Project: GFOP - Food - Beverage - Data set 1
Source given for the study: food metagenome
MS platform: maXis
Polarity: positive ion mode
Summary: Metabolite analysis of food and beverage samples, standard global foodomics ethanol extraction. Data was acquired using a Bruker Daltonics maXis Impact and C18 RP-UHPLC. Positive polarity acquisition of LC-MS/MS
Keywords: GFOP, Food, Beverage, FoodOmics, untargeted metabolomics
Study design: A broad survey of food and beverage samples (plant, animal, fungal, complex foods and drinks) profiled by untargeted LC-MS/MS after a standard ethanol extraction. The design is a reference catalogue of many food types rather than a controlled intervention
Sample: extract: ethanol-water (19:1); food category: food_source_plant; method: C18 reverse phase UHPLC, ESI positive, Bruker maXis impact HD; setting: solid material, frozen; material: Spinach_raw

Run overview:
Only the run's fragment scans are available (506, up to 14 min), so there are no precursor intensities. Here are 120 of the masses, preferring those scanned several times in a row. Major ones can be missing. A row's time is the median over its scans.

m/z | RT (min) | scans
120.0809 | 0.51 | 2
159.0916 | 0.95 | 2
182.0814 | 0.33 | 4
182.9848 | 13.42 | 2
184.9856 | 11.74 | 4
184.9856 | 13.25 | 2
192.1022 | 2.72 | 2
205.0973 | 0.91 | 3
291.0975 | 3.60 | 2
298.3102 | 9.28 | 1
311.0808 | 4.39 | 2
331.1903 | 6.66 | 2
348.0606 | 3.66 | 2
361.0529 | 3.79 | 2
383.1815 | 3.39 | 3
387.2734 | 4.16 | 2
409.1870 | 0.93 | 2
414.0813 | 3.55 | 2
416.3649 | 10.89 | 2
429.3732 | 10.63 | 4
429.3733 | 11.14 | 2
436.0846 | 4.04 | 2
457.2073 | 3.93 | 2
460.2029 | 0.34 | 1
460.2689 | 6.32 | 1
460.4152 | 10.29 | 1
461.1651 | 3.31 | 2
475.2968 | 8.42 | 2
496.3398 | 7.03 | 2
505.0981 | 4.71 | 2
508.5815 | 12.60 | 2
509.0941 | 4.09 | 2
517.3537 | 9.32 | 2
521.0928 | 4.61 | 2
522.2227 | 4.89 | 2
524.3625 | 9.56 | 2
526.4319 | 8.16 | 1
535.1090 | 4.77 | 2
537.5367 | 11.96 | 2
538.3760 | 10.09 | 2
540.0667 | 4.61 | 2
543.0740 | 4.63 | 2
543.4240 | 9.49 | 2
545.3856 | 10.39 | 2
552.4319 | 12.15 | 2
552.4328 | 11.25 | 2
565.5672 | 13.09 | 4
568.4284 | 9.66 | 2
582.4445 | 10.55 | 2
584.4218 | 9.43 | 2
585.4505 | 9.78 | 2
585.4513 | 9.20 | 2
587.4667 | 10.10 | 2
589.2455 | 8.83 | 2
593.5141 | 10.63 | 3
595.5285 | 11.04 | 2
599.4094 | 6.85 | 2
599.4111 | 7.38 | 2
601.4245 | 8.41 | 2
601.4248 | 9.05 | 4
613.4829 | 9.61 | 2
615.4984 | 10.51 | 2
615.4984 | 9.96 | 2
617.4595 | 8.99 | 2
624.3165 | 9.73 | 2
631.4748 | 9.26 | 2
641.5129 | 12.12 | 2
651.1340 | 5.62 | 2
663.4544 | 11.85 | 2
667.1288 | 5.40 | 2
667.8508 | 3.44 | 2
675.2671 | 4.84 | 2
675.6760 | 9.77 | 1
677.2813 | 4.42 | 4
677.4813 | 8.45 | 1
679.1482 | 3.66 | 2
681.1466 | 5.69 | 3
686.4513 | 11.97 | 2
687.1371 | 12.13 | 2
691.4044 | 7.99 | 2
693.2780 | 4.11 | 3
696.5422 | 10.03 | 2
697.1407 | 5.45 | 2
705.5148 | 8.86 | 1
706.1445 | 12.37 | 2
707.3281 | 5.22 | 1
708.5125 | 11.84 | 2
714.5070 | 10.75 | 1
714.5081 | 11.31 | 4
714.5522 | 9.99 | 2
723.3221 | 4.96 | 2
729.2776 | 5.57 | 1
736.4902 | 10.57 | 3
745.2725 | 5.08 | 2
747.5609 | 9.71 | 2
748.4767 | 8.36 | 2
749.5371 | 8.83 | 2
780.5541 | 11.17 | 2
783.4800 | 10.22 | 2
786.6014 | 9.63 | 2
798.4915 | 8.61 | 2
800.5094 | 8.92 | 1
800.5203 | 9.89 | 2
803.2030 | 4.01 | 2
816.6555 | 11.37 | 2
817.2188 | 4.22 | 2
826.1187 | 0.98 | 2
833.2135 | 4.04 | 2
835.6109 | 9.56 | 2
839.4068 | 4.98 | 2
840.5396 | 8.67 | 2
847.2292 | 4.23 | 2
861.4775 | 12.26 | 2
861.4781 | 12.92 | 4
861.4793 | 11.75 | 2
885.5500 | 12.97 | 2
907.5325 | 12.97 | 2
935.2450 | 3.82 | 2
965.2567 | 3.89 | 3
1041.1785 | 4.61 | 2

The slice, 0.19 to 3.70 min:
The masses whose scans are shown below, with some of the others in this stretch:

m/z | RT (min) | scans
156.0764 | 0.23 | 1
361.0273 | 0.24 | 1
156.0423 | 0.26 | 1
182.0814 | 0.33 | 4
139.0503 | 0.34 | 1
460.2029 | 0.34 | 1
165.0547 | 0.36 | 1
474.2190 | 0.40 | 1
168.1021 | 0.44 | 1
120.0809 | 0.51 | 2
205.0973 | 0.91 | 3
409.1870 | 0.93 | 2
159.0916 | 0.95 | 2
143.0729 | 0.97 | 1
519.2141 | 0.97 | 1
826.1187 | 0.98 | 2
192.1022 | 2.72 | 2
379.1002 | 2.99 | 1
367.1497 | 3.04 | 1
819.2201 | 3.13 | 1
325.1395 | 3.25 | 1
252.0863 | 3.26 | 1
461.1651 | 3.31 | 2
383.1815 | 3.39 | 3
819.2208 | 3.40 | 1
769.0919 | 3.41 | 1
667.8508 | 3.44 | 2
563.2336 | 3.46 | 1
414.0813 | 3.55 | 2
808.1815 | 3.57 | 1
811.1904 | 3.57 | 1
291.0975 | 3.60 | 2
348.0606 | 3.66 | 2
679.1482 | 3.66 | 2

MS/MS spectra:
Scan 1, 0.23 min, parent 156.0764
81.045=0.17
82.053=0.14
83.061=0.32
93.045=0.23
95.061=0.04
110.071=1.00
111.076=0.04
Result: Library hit: histidine; C6H9N3O2; [M+H]+; NC(Cc1cnc[nH]1)C(=O)O. (Organic acids and derivatives > Carboxylic acids and derivatives)

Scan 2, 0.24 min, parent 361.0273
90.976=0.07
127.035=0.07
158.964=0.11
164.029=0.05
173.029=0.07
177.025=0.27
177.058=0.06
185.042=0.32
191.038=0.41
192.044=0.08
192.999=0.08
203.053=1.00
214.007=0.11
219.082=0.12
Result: Reads as inorganic or metal-containing ion. This scan alone may not settle the call.

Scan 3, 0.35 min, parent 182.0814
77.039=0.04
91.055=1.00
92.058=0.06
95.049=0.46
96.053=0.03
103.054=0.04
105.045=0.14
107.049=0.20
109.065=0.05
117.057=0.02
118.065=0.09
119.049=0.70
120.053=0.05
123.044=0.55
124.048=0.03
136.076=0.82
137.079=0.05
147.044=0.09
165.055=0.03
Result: [M+H]+ of Tyrosine (C9H11NO3); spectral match. NC(Cc1ccc(O)cc1)C(=O)O. Compound class: Organic acids and derivatives / Carboxylic acids and derivatives.

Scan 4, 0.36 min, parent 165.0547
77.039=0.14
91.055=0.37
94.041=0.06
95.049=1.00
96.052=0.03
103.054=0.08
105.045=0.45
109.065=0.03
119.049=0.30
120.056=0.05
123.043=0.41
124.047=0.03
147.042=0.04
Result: Elutes with scan 3, and the two masses fit one molecule, C9H11NO3, as [M+H]+ there and [M+H-NH3]+ here. That would make the ion C9H9O3+.

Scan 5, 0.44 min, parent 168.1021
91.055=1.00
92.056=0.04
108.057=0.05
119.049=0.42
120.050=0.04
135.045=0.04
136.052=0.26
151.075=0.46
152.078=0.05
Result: Neutral formula C9H13NO2 ([M+H]+); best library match 3-methoxytyramine, SMILES COc1cc(CCN)ccc1O. (Phenols)

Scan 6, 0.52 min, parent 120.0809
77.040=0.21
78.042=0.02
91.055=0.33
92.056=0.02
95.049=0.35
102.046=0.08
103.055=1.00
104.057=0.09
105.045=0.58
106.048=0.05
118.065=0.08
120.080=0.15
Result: Fragments: 103.055 C8H7+, 91.055 C7H7+. The ion is C8H10N+.

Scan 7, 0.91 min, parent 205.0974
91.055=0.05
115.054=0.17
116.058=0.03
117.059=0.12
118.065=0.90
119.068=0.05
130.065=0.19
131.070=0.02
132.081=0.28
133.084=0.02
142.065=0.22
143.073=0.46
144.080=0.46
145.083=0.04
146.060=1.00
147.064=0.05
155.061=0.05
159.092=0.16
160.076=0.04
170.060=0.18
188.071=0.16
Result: Fragment formulas: 146.060 C9H8NO+, 144.080 C10H10N+, 142.065 C10H8N+, 132.081 C9H10N+, 130.065 C9H8N+, 118.065 C8H8N+. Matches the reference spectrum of Tryptophan. Formula C11H12N2O2, ion [M+H]+, structure NC(Cc1c[nH]c2ccccc12)C(=O)O. (Organoheterocyclic compounds > Indoles and derivatives)

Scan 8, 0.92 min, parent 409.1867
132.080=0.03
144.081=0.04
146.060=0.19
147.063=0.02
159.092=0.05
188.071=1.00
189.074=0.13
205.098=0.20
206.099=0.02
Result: Comes out with scan 7, and together they fit one molecule, C11H12N2O2, as [M+H]+ there and [2M+H]+ here. That would make the ion C22H25N4O4+.

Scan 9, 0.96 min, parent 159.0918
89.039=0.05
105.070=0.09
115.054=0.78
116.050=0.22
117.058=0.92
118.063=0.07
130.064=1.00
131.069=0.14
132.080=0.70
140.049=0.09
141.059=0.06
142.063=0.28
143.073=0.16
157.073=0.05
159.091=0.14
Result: Assigned ions: 132.080 C9H10N+, 130.064 C9H8N+, 116.050 C8H6N+, 115.054 C9H7+, 105.070 C8H9+, 89.039 C7H5+. Likely formula C10H10N2 ([M+H]+, ion C10H11N2+). Class: Indoles and derivatives.
Chance of each structure for C10H10N2 [M+H]+:
1,2,3,4-tetrahydropyrrolo[2,3-b]indole, c1ccc2c3c([nH]c2c1)NCC3, p=0.39
3-(aziridin-2-yl)-1H-indole, c1ccc2c(C3CN3)c[nH]c2c1, p=0.10
2-(1H-indol-3-yl)ethanimine, N=CCc1c[nH]c2ccccc12, p=0.06
none of these, p=0.45

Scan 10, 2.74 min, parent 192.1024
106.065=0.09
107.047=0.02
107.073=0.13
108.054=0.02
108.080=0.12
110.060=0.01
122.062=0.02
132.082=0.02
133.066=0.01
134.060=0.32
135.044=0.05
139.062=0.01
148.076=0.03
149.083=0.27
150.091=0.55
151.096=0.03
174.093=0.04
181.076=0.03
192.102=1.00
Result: The ion is C11H14NO2+. Class: Pyridines and derivatives.

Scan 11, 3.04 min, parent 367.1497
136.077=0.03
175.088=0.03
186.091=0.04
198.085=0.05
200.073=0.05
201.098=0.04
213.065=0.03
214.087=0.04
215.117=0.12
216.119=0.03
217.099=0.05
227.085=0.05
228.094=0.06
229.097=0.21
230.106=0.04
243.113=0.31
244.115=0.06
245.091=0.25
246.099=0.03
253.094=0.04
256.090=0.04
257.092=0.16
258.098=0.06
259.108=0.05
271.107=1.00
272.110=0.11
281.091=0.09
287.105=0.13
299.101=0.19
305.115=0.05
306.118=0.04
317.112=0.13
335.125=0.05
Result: Likely formula C17H22N2O7 ([M+H]+, ion C17H23N2O7+).

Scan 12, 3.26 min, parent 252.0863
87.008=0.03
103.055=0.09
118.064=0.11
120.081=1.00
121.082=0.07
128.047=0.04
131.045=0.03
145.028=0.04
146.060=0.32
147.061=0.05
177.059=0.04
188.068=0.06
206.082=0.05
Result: [M+H]+ of C12H13NO5; best candidate, uncertain: n-carboxyacetyl-d-phenylalanine, O=C(O)CC(=O)NC(Cc1ccccc1)C(=O)O.
Chance of each structure for C12H13NO5 [M+H]+:
n-carboxyacetyl-d-phenylalanine, O=C(O)CC(=O)NC(Cc1ccccc1)C(=O)O, p=0.52
none of these, p=0.48

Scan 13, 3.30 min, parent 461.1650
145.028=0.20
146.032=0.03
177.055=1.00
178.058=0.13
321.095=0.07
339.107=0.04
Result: Assigned ions: 339.107 C16H19O8+, 177.055 C10H9O3+, 145.028 C9H5O2+. Likely formula C20H28O12 ([M+H]+, ion C20H29O12+).
Chance of each structure for C20H28O12 [M+H]+:
COc1cc(C=CC(=O)OCC2OC(OCC(O)C(O)CO)C(O)C(O)C2O)ccc1O (in silico), p=0.23
none of these, p=0.77

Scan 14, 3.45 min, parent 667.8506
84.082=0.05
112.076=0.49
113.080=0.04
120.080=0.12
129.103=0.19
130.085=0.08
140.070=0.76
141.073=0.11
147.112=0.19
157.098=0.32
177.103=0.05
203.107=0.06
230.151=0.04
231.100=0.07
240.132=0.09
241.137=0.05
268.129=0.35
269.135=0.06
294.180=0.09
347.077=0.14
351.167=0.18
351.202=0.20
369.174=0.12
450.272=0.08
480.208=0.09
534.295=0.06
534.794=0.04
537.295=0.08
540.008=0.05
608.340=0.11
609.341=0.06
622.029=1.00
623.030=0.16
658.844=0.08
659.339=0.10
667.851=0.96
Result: Low-mass fragments fit 157.098 C7H13N2O2+, 140.070 C7H10NO2+, 129.103 C6H13N2O+, 112.076 C6H10NO+.

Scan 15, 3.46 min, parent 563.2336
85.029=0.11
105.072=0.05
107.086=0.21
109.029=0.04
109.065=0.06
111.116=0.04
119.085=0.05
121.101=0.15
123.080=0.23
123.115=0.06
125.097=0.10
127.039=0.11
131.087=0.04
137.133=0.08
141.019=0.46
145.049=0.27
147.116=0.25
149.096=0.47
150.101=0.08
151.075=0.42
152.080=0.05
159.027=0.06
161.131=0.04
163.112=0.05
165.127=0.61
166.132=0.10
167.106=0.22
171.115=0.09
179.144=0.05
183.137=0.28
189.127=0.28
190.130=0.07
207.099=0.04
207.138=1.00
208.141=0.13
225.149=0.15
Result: The ion is C25H39O14+.

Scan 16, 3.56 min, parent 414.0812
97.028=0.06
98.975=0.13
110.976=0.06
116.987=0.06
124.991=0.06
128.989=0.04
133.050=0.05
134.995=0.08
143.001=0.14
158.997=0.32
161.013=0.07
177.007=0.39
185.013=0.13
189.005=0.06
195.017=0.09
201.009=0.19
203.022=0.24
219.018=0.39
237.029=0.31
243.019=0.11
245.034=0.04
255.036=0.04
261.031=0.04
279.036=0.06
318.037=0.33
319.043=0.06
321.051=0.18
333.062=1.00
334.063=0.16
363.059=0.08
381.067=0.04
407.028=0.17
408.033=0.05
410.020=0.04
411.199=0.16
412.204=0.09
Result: Reads as metal adduct ion.

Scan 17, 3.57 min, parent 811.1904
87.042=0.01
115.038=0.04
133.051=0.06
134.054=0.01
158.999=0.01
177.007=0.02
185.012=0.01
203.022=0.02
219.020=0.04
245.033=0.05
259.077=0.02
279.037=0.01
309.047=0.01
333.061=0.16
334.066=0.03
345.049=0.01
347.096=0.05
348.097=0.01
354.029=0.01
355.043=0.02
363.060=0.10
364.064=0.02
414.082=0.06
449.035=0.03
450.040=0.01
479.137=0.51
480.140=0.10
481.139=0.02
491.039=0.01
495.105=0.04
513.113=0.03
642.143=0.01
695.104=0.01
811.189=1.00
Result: Tentatively COc1c(O)cc2oc(-c3ccc(O)c(O)c3)c(OC3OC(COC4OC(CO)C(O)C(O)C4O)C(O)C(O)C3OC3OCC(O)(CO)C3O)c(=O)c2c1O or a related isomer (C33H40O22, [M+Na]+). Class: Flavonoids.
Chance of each structure for C33H40O22 [M+Na]+:
COc1c(O)cc2oc(-c3ccc(O)c(O)c3)c(OC3OC(COC4OC(CO)C(O)C(O)C4O)C(O)C(O)C3OC3OCC(O)(CO)C3O)c(=O)c2c1O, p=0.28
none of these, p=0.72

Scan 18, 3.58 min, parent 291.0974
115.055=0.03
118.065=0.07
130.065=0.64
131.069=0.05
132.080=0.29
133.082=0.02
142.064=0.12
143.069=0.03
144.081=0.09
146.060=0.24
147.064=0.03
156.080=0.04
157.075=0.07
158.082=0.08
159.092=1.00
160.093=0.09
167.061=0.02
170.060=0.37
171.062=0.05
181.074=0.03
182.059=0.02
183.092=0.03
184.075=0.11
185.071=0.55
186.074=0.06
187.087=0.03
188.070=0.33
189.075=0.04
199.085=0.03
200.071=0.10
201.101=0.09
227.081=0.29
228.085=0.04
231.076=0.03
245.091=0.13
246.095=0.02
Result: Precursor loses CH2O2 to 245.091, CH2O2 + H2O to 227.081. [M+H]+ of C14H14N2O5; best candidate, uncertain: Malonyltryptophan, O=C(O)CC(=O)NC(Cc1c[nH]c2ccccc12)C(=O)O. Class: Carboxylic acids and derivatives.
Chance of each structure for C14H14N2O5 [M+H]+:
Malonyltryptophan, O=C(O)CC(=O)NC(Cc1c[nH]c2ccccc12)C(=O)O, p=0.67
none of these, p=0.33

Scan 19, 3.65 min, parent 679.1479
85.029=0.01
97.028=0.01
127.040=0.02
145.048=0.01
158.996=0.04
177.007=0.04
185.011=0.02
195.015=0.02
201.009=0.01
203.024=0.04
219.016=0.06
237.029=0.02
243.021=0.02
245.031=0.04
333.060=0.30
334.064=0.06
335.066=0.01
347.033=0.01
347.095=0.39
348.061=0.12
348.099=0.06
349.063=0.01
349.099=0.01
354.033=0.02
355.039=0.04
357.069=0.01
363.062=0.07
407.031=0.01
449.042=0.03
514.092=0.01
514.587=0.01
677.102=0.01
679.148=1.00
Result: Assigned product ions: 449.042 C12H17O18+, 347.095 C12H20NaO10+, 333.060 C16H13O8+. Likely formula C28H32O18 ([M+Na]+, ion C28H32NaO18+). Class: Flavonoids.

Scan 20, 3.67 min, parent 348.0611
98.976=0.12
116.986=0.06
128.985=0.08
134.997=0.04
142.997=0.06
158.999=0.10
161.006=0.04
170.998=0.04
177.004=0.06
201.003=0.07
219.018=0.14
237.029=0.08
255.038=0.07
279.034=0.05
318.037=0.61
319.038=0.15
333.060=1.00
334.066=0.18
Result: Precursor loses C5H7NO3 to 219.018. Low-mass fragments fit 142.997 C5H3O5+.

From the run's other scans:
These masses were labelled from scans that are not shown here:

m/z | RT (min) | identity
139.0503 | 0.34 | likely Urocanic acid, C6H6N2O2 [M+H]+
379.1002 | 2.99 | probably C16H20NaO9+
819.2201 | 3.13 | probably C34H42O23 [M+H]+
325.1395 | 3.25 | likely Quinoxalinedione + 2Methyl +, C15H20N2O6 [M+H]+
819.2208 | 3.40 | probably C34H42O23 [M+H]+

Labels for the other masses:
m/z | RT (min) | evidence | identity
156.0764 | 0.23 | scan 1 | putatively histidine, C6H9N3O2 [M+H]+
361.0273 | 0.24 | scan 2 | probably an inorganic or metal-containing ion
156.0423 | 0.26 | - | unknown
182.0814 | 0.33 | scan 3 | putatively Tyrosine, C9H11NO3 [M+H]+
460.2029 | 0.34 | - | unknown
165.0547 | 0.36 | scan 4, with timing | probably [M+H-NH3]+ of the molecule that gives 182.0814 (putatively Tyrosine)
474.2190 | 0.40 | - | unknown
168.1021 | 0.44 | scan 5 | putatively 3-methoxytyramine, C9H13NO2 [M+H]+
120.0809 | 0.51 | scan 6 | C8H10N+
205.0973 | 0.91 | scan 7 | putatively Tryptophan, C11H12N2O2 [M+H]+
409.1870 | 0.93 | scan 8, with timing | probably [2M+H]+ of the molecule that gives 205.0973 (putatively Tryptophan)
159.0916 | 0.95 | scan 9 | probably C10H10N2 [M+H]+
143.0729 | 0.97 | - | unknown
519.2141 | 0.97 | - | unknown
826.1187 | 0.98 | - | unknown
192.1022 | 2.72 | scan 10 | C11H14NO2+
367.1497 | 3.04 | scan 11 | probably C17H22N2O7 [M+H]+
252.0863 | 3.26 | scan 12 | tentatively n-carboxyacetyl-d-phenylalanine, C12H13NO5 [M+H]+
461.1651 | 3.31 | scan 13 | probably C20H28O12 [M+H]+
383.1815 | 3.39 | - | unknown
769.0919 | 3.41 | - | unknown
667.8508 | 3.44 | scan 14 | unknown
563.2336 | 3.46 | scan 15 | C25H39O14+
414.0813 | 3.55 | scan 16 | probably a metal adduct ion
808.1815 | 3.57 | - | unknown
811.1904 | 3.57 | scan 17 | tentatively COc1c(O)cc2oc(-c3ccc(O)c(O)c3)c(OC3OC(COC4OC(CO)C(O)C(O)C4O)C(O)C(O)C3OC3OCC(O)(CO)C3O)c(=O)c2c1O or an isomer, C33H40O22 [M+Na]+
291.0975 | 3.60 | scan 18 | tentatively Malonyltryptophan, C14H14N2O5 [M+H]+
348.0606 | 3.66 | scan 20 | unknown
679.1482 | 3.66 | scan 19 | probably C28H32O18 [M+Na]+

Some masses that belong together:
- At 0.33 min, 2 masses probably come from one molecule, putatively Tyrosine (C9H11NO3): 182.0814 [M+H]+ and 165.0547 [M+H-NH3]+.
- At 0.91 min, 2 masses probably come from one molecule, putatively Tryptophan (C11H12N2O2): 205.0973 [M+H]+ and 409.1870 [2M+H]+.